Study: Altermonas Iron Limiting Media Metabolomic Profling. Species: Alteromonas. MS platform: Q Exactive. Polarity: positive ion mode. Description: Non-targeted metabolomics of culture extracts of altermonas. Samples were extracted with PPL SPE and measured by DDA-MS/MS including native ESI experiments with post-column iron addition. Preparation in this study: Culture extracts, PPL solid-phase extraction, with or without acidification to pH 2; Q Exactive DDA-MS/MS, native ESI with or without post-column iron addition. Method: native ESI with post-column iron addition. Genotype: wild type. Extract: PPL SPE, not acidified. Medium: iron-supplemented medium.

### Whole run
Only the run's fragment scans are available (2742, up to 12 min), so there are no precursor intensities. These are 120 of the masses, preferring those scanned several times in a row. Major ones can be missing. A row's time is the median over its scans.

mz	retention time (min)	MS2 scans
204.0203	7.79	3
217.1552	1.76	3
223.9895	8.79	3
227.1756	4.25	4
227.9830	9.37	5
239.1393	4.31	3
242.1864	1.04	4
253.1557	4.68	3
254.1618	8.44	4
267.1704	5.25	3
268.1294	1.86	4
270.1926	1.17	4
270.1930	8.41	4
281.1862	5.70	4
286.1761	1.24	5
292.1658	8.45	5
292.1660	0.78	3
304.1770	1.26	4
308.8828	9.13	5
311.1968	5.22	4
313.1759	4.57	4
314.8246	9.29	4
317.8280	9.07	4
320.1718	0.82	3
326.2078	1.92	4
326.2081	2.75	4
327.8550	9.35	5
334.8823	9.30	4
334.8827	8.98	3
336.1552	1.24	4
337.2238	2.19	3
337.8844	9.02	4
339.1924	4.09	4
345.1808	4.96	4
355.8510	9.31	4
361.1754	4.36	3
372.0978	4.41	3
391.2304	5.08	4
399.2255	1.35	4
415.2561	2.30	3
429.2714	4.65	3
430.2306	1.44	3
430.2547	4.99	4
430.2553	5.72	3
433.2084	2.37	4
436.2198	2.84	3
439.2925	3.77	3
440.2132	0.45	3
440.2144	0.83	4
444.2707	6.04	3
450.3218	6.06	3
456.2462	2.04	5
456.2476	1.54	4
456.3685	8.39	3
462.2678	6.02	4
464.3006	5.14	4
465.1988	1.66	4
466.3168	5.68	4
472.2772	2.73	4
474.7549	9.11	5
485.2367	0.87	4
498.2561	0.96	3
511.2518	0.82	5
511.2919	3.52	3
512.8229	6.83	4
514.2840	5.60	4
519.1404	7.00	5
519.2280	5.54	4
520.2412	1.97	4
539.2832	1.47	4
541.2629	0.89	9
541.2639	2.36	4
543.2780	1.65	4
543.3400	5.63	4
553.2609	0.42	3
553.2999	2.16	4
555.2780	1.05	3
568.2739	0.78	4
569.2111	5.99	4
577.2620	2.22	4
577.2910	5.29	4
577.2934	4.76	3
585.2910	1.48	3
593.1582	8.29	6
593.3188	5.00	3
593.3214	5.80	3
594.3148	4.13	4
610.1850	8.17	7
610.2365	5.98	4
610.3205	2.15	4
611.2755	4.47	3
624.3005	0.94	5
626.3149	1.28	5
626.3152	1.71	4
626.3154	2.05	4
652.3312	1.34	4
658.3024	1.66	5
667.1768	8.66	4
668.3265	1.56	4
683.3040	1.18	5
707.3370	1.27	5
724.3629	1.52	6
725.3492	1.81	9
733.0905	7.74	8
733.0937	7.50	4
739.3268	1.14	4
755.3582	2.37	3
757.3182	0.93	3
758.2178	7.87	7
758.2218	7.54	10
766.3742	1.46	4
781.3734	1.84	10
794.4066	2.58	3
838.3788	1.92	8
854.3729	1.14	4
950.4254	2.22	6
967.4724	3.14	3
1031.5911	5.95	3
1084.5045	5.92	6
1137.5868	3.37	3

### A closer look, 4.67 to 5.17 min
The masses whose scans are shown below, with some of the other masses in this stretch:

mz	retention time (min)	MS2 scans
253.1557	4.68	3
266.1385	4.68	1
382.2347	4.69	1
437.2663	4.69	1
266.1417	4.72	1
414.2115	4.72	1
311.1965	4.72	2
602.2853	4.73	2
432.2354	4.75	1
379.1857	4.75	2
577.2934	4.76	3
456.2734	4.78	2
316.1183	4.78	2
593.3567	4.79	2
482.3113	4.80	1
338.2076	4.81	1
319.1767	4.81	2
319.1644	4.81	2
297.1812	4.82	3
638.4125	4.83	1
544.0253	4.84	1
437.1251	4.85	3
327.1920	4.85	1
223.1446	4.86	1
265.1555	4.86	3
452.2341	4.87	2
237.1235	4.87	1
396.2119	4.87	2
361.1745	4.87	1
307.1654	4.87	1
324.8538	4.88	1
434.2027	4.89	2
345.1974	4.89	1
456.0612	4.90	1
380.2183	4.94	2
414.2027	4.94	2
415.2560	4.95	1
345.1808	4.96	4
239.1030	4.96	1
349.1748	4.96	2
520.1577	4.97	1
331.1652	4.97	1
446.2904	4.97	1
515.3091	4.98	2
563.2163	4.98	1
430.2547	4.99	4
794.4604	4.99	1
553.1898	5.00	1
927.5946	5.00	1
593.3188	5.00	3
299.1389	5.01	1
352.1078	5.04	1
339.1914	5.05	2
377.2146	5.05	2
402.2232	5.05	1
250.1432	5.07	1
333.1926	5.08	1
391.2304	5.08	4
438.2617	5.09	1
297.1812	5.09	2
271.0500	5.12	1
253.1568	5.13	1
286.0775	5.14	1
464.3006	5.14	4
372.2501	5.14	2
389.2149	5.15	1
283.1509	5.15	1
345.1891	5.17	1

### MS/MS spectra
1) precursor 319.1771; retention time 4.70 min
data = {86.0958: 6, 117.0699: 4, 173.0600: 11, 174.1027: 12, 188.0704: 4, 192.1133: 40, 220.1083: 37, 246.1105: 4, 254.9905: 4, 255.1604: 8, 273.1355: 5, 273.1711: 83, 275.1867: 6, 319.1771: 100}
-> Likely formula C16H22N4O3 ([M+H]+, ion C16H23N4O3+). Confidence 0.77.
Fragment ions:
  86.0958 C5H12N+
  117.0699 C9H9+
  173.0600 C11H9O2+
  174.1027 C10H12N3+
  188.0704 C11H10NO2+
  192.1133 C10H14N3O+
  220.1083 C11H14N3O2+
  255.1604 C15H19N4+
  273.1355 C14H17N4O2+
  273.1711 C15H21N4O+
  275.1867 C15H23N4O+
  319.1771 C16H23N4O3+ (precursor)

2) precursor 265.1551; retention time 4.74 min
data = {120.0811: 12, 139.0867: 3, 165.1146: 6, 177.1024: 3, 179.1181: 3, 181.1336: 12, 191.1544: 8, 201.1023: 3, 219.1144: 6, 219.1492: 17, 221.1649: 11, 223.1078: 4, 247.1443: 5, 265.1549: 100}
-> The ion is C14H21N2O3+. Confidence 0.99.
Fragment ions:
  120.0811 C8H10N+
  139.0867 C7H11N2O+
  165.1146 C10H15NO+•
  177.1024 C10H13N2O+
  179.1181 C10H15N2O+
  181.1336 C10H17N2O+
  191.1544 C12H19N2+
  201.1023 C12H13N2O+
  219.1492 C13H19N2O+
  221.1649 C13H21N2O+
  223.1078 C11H15N2O3+
  247.1443 C14H19N2O2+
  265.1549 C14H21N2O3+ (precursor)

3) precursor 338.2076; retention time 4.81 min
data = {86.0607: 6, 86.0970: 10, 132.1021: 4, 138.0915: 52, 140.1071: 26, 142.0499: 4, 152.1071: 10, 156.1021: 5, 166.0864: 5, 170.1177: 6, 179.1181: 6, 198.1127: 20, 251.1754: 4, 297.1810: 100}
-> The ion is C17H28N3O4+. Another ion of the same compound would help confirm this. Confidence 0.97.
Fragment ions:
  86.0607 C4H8NO+
  86.0970 C5H12N+
  132.1021 C6H14NO2+
  138.0915 C8H12NO+
  140.1071 C8H14NO+
  142.0499 C6H8NO3+
  152.1071 C9H14NO+
  156.1021 C8H14NO2+
  166.0864 C9H12NO2+
  170.1177 C9H16NO2+
  179.1181 C10H15N2O+
  198.1127 C10H16NO3+
  251.1754 C14H23N2O2+
  297.1810 C15H25N2O4+

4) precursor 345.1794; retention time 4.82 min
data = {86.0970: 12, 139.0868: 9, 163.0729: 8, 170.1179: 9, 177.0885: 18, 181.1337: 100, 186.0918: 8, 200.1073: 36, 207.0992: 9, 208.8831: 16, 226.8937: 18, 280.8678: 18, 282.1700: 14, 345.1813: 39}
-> By mass alone: 170.1179 C9H16NO2+, 139.0868 C7H11N2O+, 86.0970 C5H12N+. No confident formula. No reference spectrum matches.

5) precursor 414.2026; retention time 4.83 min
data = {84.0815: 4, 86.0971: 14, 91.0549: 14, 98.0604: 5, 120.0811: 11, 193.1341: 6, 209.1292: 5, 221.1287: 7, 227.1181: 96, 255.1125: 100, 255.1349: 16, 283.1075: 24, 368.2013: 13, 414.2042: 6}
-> Likely formula C22H27N3O5 ([M+H]+, ion C22H28N3O5+). Confidence 0.74.
Fragment ions:
  84.0815 C5H10N+
  86.0971 C5H12N+
  91.0549 C7H7+
  98.0604 C5H8NO+
  120.0811 C8H10N+
  193.1341 C11H17N2O+
  209.1292 C11H17N2O2+
  221.1287 C12H17N2O2+
  227.1181 C14H15N2O+
  255.1125 C15H15N2O2+
  255.1349 C12H19N2O4+
  283.1075 C16H15N2O3+
  414.2042 C22H28N3O5+ (precursor)

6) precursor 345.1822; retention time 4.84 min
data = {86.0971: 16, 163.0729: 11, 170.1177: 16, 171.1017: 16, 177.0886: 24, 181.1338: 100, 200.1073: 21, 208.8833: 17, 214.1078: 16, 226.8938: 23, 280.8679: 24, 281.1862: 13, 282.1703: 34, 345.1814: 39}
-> By mass alone: 171.1017 C9H15O3+, 170.1177 C9H16NO2+, 86.0971 C5H12N+. No confident formula. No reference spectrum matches.

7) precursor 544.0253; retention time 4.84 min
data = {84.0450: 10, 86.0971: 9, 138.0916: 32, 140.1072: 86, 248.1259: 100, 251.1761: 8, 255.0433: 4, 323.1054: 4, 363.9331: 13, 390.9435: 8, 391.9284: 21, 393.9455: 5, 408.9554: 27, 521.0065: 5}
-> By mass alone: 140.1072 C8H14NO+, 138.0916 C8H12NO+, 86.0971 C5H12N+, 84.0450 C4H6NO+. No confident formula. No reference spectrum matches.

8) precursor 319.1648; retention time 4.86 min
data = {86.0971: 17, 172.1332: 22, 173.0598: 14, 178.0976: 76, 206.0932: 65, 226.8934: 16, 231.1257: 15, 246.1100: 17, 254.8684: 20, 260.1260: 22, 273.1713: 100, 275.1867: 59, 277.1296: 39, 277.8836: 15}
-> Ion formula probably C17H23N2O4+. This scan alone may not settle the call.

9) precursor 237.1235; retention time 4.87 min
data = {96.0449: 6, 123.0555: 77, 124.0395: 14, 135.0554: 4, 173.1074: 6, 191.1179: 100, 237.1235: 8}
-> The ion is C12H17N2O3+. Confidence 1.00.
Fragment ions:
  96.0449 C5H6NO+
  123.0555 C6H7N2O+
  124.0395 C6H6NO2+
  135.0554 C7H7N2O+
  173.1074 C11H13N2+
  191.1179 C11H15N2O+
  237.1235 C12H17N2O3+ (precursor)

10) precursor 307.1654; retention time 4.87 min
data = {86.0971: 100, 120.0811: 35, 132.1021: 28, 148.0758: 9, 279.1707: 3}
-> The ion is C16H23N2O4+. Confidence 1.00.
Fragment ions:
  86.0971 C5H12N+
  120.0811 C8H10N+
  132.1021 C6H14NO2+
  148.0758 C9H10NO+

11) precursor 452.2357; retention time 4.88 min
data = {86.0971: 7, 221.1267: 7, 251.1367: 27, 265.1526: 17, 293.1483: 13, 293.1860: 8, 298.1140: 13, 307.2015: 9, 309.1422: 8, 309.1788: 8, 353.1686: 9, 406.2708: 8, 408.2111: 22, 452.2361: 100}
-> By mass alone: 86.0971 C5H12N+. No confident formula. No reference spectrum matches.

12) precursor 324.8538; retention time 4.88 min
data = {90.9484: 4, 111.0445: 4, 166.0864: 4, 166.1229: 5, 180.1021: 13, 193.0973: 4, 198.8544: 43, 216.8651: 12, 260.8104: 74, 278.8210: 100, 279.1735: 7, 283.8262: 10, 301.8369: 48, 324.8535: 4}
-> Reads as inorganic or metal-containing ion. Confidence 0.80.

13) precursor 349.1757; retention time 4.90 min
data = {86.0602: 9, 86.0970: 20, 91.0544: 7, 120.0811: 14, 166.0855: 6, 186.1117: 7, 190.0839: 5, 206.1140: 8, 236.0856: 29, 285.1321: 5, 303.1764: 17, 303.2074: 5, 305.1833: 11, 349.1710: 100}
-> By mass alone: 120.0811 C8H10N+, 91.0544 C7H7+, 86.0970 C5H12N+, 86.0602 C4H8NO+. No confident formula. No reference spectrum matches.

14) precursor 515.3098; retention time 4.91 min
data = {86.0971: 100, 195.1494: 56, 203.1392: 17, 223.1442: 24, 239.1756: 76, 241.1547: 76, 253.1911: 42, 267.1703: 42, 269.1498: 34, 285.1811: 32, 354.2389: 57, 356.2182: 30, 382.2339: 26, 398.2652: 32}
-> By mass alone: 86.0971 C5H12N+. No confident formula. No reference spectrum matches.

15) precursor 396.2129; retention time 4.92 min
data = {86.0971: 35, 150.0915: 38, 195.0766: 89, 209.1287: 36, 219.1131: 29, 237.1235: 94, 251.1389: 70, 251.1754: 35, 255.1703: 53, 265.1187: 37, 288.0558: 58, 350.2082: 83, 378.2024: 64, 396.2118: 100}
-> Likely formula C19H29N3O6 ([M+H]+, ion C19H30N3O6+). This scan alone may not settle the call. Confidence 0.74.
Fragment ions:
  86.0971 C5H12N+
  150.0915 C9H12NO+
  195.0766 C9H11N2O3+
  209.1287 C11H17N2O2+
  219.1131 C12H15N2O2+
  237.1235 C12H17N2O3+
  251.1389 C13H19N2O3+
  251.1754 C14H23N2O2+
  255.1703 C13H23N2O3+
  265.1187 C13H17N2O4+
  350.2082 C18H28N3O4+
  378.2024 C19H28N3O5+
  396.2118 C19H30N3O6+ (precursor)

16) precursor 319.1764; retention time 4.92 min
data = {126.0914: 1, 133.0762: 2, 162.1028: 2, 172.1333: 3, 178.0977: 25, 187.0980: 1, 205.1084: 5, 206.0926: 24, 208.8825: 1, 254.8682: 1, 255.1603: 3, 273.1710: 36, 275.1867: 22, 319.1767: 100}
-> Likely formula C16H22N4O3 ([M+H]+, ion C16H23N4O3+). Confidence 0.95.
Fragment ions:
  133.0762 C8H9N2+
  162.1028 C9H12N3+
  172.1333 C9H18NO2+
  178.0977 C9H12N3O+
  205.1084 C10H13N4O+
  206.0926 C10H12N3O2+
  255.1603 C15H19N4+
  273.1710 C15H21N4O+
  275.1867 C15H23N4O+
  319.1767 C16H23N4O3+ (precursor)

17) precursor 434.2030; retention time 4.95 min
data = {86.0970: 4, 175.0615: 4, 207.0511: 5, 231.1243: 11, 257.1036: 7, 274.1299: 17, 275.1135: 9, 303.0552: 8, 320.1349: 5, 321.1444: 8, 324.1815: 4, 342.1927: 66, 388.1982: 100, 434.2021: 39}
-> Neutral losses: CH2O2 to 388.1982, C8H13NO5 to 231.1243. No confident formula. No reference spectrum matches.

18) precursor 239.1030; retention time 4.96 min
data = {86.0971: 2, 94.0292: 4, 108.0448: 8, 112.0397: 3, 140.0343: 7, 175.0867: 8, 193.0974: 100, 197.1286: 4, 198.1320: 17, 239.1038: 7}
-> Likely formula C11H14N2O4 ([M+H]+, ion C11H15N2O4+). Confidence 0.92.
Fragment ions:
  108.0448 C6H6NO+
  140.0343 C6H6NO3+
  175.0867 C10H11N2O+
  193.0974 C10H13N2O2+
  239.1038 C11H15N2O4+ (precursor)
Ranked candidates for C11H14N2O4 [M+H]+:
  CC(C)C(NC(=O)c1cccc(=O)[nH]1)C(=O)O (0.08)
  CC(C)C(NC(=O)c1ccc[nH]c1=O)C(=O)O (0.05)
  other (0.87)

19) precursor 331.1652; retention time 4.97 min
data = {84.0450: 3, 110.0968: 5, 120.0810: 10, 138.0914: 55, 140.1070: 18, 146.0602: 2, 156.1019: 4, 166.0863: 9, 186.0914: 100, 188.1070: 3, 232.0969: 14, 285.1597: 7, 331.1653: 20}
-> The ion is C18H23N2O4+. Confidence 1.00.
Fragment ions:
  110.0968 C7H12N+
  120.0810 C8H10N+
  138.0914 C8H12NO+
  140.1070 C8H14NO+
  166.0863 C9H12NO2+
  186.0914 C12H12NO+
  232.0969 C13H14NO3+
  285.1597 C17H21N2O2+
  331.1653 C18H23N2O4+ (precursor)

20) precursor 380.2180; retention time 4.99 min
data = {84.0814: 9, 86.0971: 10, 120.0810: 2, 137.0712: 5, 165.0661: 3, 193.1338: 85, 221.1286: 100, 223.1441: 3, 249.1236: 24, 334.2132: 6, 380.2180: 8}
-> The ion is C19H30N3O5+. Confidence 0.94.
Fragment ions:
  84.0814 C5H10N+
  86.0971 C5H12N+
  137.0712 C7H9N2O+
  193.1338 C11H17N2O+
  221.1286 C12H17N2O2+
  249.1236 C13H17N2O3+
  334.2132 C18H28N3O3+
  380.2180 C19H30N3O5+ (precursor)

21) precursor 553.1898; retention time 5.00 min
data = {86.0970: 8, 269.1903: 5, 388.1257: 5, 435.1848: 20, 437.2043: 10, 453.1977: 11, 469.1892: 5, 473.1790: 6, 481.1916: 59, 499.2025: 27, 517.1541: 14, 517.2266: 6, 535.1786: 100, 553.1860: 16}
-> Neutral losses: H2O to 535.1786. By mass alone: 86.0970 C5H12N+. Candidate ion formulas, none certain: C33H30ClN2O4+ 0.19. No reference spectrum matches.

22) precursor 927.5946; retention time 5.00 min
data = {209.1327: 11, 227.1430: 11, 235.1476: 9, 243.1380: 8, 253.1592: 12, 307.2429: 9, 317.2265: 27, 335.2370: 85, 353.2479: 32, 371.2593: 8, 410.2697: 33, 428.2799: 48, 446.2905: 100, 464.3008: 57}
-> The ion is C52H83N2O12+. Confidence 0.97.
Fragment ions:
  209.1327 C16H17+
  227.1430 C16H19O+
  235.1476 C18H19+
  243.1380 C16H19O2+
  253.1592 C18H21O+
  307.2429 C23H31+
  317.2265 C24H29+
  335.2370 C24H31O+
  353.2479 C24H33O2+
  371.2593 C24H35O3+
  410.2697 C26H36NO3+
  428.2799 C26H38NO4+
  446.2905 C26H40NO5+
  464.3008 C26H42NO6+

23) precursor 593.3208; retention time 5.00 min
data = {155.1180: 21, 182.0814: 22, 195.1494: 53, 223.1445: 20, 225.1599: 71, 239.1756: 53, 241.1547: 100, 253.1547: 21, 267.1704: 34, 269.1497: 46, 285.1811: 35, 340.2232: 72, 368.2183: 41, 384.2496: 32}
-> Ion formula probably C29H45N4O9+. This scan alone may not settle the call. Confidence 0.62.
Fragment ions:
  155.1180 C8H15N2O+
  182.0814 C9H12NO3+
  195.1494 C11H19N2O+
  223.1445 C12H19N2O2+
  225.1599 C12H21N2O2+
  239.1756 C13H23N2O2+
  241.1547 C12H21N2O3+
  253.1547 C13H21N2O3+
  267.1704 C14H23N2O3+
  269.1497 C13H21N2O4+
  285.1811 C14H25N2O4+
  340.2232 C17H30N3O4+
  368.2183 C18H30N3O5+
  384.2496 C19H34N3O5+

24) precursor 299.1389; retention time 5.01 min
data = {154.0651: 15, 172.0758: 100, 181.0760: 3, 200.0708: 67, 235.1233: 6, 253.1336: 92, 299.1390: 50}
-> Likely formula C17H18N2O3 ([M+H]+, ion C17H19N2O3+). Confidence 1.00.
Fragment ions:
  154.0651 C11H8N+
  172.0758 C11H10NO+
  200.0708 C12H10NO2+
  235.1233 C16H15N2+
  253.1336 C16H17N2O+
  299.1390 C17H19N2O3+ (precursor)
Ranked candidates for C17H18N2O3 [M+H]+:
  CC(C)C(NC(=O)c1cccc(-c2ccccc2)n1)C(=O)O (in silico) (0.13)
  other (0.87)

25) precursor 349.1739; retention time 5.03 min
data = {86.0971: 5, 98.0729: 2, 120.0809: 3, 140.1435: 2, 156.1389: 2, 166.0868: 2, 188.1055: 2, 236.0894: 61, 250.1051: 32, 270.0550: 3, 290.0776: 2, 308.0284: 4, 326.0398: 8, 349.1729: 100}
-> Likely formula C16H26N2O5 ([M+Na]+, ion C16H26N2NaO5+). Confidence 0.94.
Fragment ions:
  86.0971 C5H12N+
  120.0809 C8H10N+
  236.0894 C10H15NNaO4+
  250.1051 C11H17NNaO4+
  349.1729 C16H26N2NaO5+ (precursor)

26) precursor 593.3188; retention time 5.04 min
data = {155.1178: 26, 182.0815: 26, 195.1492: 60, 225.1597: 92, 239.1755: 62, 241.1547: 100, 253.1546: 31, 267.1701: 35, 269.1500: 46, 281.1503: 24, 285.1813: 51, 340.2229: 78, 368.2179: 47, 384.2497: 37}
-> Ion formula probably C29H45N4O9+. This scan alone may not settle the call. Confidence 0.74.
Fragment ions:
  155.1178 C8H15N2O+
  182.0815 C9H12NO3+
  195.1492 C11H19N2O+
  225.1597 C12H21N2O2+
  239.1755 C13H23N2O2+
  241.1547 C12H21N2O3+
  253.1546 C13H21N2O3+
  267.1701 C14H23N2O3+
  269.1500 C13H21N2O4+
  281.1503 C14H21N2O4+
  285.1813 C14H25N2O4+
  340.2229 C17H30N3O4+
  368.2179 C18H30N3O5+
  384.2497 C19H34N3O5+

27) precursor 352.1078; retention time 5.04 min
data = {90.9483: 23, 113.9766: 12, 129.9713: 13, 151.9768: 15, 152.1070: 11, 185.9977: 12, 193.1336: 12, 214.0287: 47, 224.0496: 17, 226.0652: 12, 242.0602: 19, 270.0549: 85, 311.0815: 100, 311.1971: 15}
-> Likely iron adduct ion: FeC15H24N2O4+. Confidence 0.82.

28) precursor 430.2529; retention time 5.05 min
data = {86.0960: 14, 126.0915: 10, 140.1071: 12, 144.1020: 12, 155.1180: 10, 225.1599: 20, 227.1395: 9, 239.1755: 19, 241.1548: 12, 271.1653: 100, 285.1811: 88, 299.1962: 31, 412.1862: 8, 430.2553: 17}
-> Likely formula C20H35N3O7 ([M+H]+, ion C20H36N3O7+). Confidence 0.96.
Fragment ions:
  86.0960 C5H12N+
  126.0915 C7H12NO+
  140.1071 C8H14NO+
  144.1020 C7H14NO2+
  155.1180 C8H15N2O+
  225.1599 C12H21N2O2+
  227.1395 C11H19N2O3+
  239.1755 C13H23N2O2+
  241.1548 C12H21N2O3+
  271.1653 C13H23N2O4+
  285.1811 C14H25N2O4+
  299.1962 C15H27N2O4+
  430.2553 C20H36N3O7+ (precursor)

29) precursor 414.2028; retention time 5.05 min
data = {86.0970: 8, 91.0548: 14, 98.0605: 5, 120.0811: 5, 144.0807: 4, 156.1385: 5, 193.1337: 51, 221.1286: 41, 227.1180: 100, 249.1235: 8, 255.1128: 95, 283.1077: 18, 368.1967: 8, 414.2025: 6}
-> Likely formula C22H27N3O5 ([M+H]+, ion C22H28N3O5+). Confidence 0.74. Likely class: Carboxylic acids and derivatives.
Fragment ions:
  86.0970 C5H12N+
  91.0548 C7H7+
  98.0605 C5H8NO+
  120.0811 C8H10N+
  156.1385 C9H18NO+
  193.1337 C11H17N2O+
  221.1286 C12H17N2O2+
  227.1180 C14H15N2O+
  249.1235 C13H17N2O3+
  255.1128 C15H15N2O2+
  283.1077 C16H15N2O3+
  368.1967 C21H26N3O3+
  414.2025 C22H28N3O5+ (precursor)

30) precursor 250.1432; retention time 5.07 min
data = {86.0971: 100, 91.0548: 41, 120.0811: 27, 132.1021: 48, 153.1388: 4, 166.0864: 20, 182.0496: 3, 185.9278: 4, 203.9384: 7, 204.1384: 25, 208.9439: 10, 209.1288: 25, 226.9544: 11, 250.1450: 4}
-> The ion is C14H20NO3+. Confidence 1.00.
Fragment ions:
  86.0971 C5H12N+
  91.0548 C7H7+
  120.0811 C8H10N+
  132.1021 C6H14NO2+
  166.0864 C9H12NO2+
  204.1384 C13H18NO+
  250.1450 C14H20NO3+ (precursor)

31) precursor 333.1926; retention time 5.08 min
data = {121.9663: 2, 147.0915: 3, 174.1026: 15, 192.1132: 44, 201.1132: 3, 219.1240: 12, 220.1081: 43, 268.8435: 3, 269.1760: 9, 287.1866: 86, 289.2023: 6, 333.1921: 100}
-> Likely formula C17H24N4O3 ([M+H]+, ion C17H25N4O3+). Confidence 0.88.
Fragment ions:
  174.1026 C10H12N3+
  192.1132 C10H14N3O+
  219.1240 C11H15N4O+
  220.1081 C11H14N3O2+
  269.1760 C16H21N4+
  287.1866 C16H23N4O+
  289.2023 C16H25N4O+
  333.1921 C17H25N4O3+ (precursor)

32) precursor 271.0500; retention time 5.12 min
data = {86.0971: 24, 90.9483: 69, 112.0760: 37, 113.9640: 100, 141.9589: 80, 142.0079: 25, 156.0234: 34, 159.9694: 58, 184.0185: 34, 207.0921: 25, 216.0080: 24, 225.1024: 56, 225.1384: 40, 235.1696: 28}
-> Likely iron adduct ion: FeC10H17NO4+. Confidence 0.76.

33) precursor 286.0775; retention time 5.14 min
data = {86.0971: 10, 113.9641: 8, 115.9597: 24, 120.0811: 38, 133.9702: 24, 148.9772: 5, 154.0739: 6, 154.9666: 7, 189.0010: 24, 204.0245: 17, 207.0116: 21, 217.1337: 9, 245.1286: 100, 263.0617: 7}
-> No confident formula. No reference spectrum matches.

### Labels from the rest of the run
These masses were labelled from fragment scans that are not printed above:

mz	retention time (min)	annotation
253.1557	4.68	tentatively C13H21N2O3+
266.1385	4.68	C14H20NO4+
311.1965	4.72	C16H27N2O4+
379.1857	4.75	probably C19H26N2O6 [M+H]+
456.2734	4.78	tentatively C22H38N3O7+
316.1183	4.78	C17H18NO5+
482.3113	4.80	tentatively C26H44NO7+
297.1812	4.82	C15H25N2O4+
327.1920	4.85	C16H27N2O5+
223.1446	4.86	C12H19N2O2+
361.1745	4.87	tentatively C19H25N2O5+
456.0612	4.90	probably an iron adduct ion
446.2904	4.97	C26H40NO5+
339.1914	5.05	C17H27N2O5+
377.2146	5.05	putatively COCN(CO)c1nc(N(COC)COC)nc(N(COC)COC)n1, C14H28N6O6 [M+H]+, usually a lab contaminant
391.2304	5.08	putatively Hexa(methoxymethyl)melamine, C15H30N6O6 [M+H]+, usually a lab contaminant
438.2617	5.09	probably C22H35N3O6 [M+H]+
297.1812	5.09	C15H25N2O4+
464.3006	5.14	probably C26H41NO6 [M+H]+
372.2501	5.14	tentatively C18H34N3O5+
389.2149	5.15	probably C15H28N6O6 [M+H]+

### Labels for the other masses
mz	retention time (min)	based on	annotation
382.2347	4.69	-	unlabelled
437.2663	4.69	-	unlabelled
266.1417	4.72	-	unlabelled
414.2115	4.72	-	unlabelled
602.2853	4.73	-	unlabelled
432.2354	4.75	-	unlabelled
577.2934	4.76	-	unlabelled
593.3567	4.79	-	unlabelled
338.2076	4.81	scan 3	probably C17H28N3O4+
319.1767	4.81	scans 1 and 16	probably C16H22N4O3 [M+H]+
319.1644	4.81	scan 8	tentatively C17H23N2O4+
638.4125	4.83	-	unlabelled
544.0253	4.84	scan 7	unlabelled
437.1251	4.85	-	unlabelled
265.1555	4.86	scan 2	C14H21N2O3+
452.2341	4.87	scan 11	unlabelled
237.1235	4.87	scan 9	C12H17N2O3+
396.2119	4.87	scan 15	probably C19H29N3O6 [M+H]+
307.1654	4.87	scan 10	C16H23N2O4+
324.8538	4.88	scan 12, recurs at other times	probably an inorganic or metal-containing ion (perhaps background, or a peak's tail)
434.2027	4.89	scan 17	unlabelled
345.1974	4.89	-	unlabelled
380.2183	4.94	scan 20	C19H30N3O5+
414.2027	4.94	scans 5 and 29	probably C22H27N3O5 [M+H]+
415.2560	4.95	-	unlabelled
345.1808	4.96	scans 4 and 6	unlabelled
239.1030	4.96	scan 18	probably C11H14N2O4 [M+H]+
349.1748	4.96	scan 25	probably C16H26N2O5 [M+Na]+
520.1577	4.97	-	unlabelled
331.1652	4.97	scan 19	C18H23N2O4+
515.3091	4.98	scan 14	unlabelled
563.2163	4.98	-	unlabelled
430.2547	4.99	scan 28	probably C20H35N3O7 [M+H]+
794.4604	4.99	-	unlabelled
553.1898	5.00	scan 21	unlabelled
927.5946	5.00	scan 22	C52H83N2O12+
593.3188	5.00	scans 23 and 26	tentatively C29H45N4O9+
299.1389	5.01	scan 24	probably C17H18N2O3 [M+H]+
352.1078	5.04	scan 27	probably an iron adduct ion
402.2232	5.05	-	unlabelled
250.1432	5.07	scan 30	C14H20NO3+
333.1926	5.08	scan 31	probably C17H24N4O3 [M+H]+
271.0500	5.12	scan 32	probably an iron adduct ion
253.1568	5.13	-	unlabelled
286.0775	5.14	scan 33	unlabelled
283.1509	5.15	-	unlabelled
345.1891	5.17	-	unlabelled